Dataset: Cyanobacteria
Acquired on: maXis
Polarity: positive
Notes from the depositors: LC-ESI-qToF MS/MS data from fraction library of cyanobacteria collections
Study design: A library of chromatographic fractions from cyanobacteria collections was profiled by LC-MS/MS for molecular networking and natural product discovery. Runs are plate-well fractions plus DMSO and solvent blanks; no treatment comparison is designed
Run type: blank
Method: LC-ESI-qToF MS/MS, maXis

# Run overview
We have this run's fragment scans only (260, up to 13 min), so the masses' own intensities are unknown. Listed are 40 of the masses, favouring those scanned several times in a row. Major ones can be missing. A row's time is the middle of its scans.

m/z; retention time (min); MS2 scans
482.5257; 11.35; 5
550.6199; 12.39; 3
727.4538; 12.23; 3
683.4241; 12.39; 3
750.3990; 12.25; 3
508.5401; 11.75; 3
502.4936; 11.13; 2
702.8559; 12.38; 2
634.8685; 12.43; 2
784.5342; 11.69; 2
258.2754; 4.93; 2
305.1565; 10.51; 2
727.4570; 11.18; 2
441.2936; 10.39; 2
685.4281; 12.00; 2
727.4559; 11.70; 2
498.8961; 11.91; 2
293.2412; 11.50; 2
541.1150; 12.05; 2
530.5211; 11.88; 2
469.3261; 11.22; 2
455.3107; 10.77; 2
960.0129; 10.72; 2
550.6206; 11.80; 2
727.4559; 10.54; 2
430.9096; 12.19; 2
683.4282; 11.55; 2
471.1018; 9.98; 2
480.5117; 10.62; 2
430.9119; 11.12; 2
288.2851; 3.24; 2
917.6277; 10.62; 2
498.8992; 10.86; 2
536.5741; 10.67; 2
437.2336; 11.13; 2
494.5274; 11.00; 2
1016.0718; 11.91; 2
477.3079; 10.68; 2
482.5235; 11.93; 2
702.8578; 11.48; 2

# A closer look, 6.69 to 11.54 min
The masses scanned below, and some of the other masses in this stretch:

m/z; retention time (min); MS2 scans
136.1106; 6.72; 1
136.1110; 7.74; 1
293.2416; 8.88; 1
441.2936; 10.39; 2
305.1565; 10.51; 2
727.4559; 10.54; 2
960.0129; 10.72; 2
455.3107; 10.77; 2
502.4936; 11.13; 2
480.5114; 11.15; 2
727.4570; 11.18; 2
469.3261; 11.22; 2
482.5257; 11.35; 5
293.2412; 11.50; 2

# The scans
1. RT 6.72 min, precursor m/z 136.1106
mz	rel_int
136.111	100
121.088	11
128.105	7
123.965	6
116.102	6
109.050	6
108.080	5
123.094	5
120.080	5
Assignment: Ion formula probably C9H14N+.

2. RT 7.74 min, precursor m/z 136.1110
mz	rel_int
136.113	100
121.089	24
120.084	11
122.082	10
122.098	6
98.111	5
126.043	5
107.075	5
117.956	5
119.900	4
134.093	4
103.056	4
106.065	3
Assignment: Ion formula probably C9H14N+. This scan alone may not settle the call.

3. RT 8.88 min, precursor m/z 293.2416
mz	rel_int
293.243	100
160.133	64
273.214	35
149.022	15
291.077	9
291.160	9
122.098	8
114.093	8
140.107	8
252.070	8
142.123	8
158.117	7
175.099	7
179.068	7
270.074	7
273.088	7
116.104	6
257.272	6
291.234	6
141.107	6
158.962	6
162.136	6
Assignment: [M+H]+ of C14H32N2O4; a weak lead is Edetol, CC(O)CN(CCN(CC(C)O)CC(C)O)CC(C)O or something close to it.

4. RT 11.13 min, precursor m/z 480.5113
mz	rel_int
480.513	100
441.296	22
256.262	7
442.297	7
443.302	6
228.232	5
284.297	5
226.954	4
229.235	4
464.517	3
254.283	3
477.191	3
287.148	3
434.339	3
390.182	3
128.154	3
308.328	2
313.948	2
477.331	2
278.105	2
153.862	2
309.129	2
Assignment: Ion formula probably C32H66NO+. This scan alone may not settle the call.

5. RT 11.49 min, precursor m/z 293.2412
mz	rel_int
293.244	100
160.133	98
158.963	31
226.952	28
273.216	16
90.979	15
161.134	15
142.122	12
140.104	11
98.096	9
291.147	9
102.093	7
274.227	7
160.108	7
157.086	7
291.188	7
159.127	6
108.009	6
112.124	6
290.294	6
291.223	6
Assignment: Likely Edetol, CC(O)CN(CCN(CC(C)O)CC(C)O)CC(C)O or a close isomer (C14H32N2O4, [M+H]+).

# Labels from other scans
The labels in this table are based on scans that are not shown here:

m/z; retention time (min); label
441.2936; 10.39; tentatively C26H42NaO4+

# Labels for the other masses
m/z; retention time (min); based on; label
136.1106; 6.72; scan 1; tentatively C9H14N+
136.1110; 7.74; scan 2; tentatively C9H14N+
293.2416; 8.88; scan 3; tentatively Edetol or an isomer, C14H32N2O4 [M+H]+, usually a lab contaminant
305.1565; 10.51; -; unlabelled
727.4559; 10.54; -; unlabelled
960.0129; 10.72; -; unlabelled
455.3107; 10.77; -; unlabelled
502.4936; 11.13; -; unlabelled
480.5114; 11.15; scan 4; tentatively C32H66NO+
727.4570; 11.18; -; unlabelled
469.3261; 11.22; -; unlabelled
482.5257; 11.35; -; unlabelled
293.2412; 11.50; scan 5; likely Edetol or an isomer, C14H32N2O4 [M+H]+, usually a lab contaminant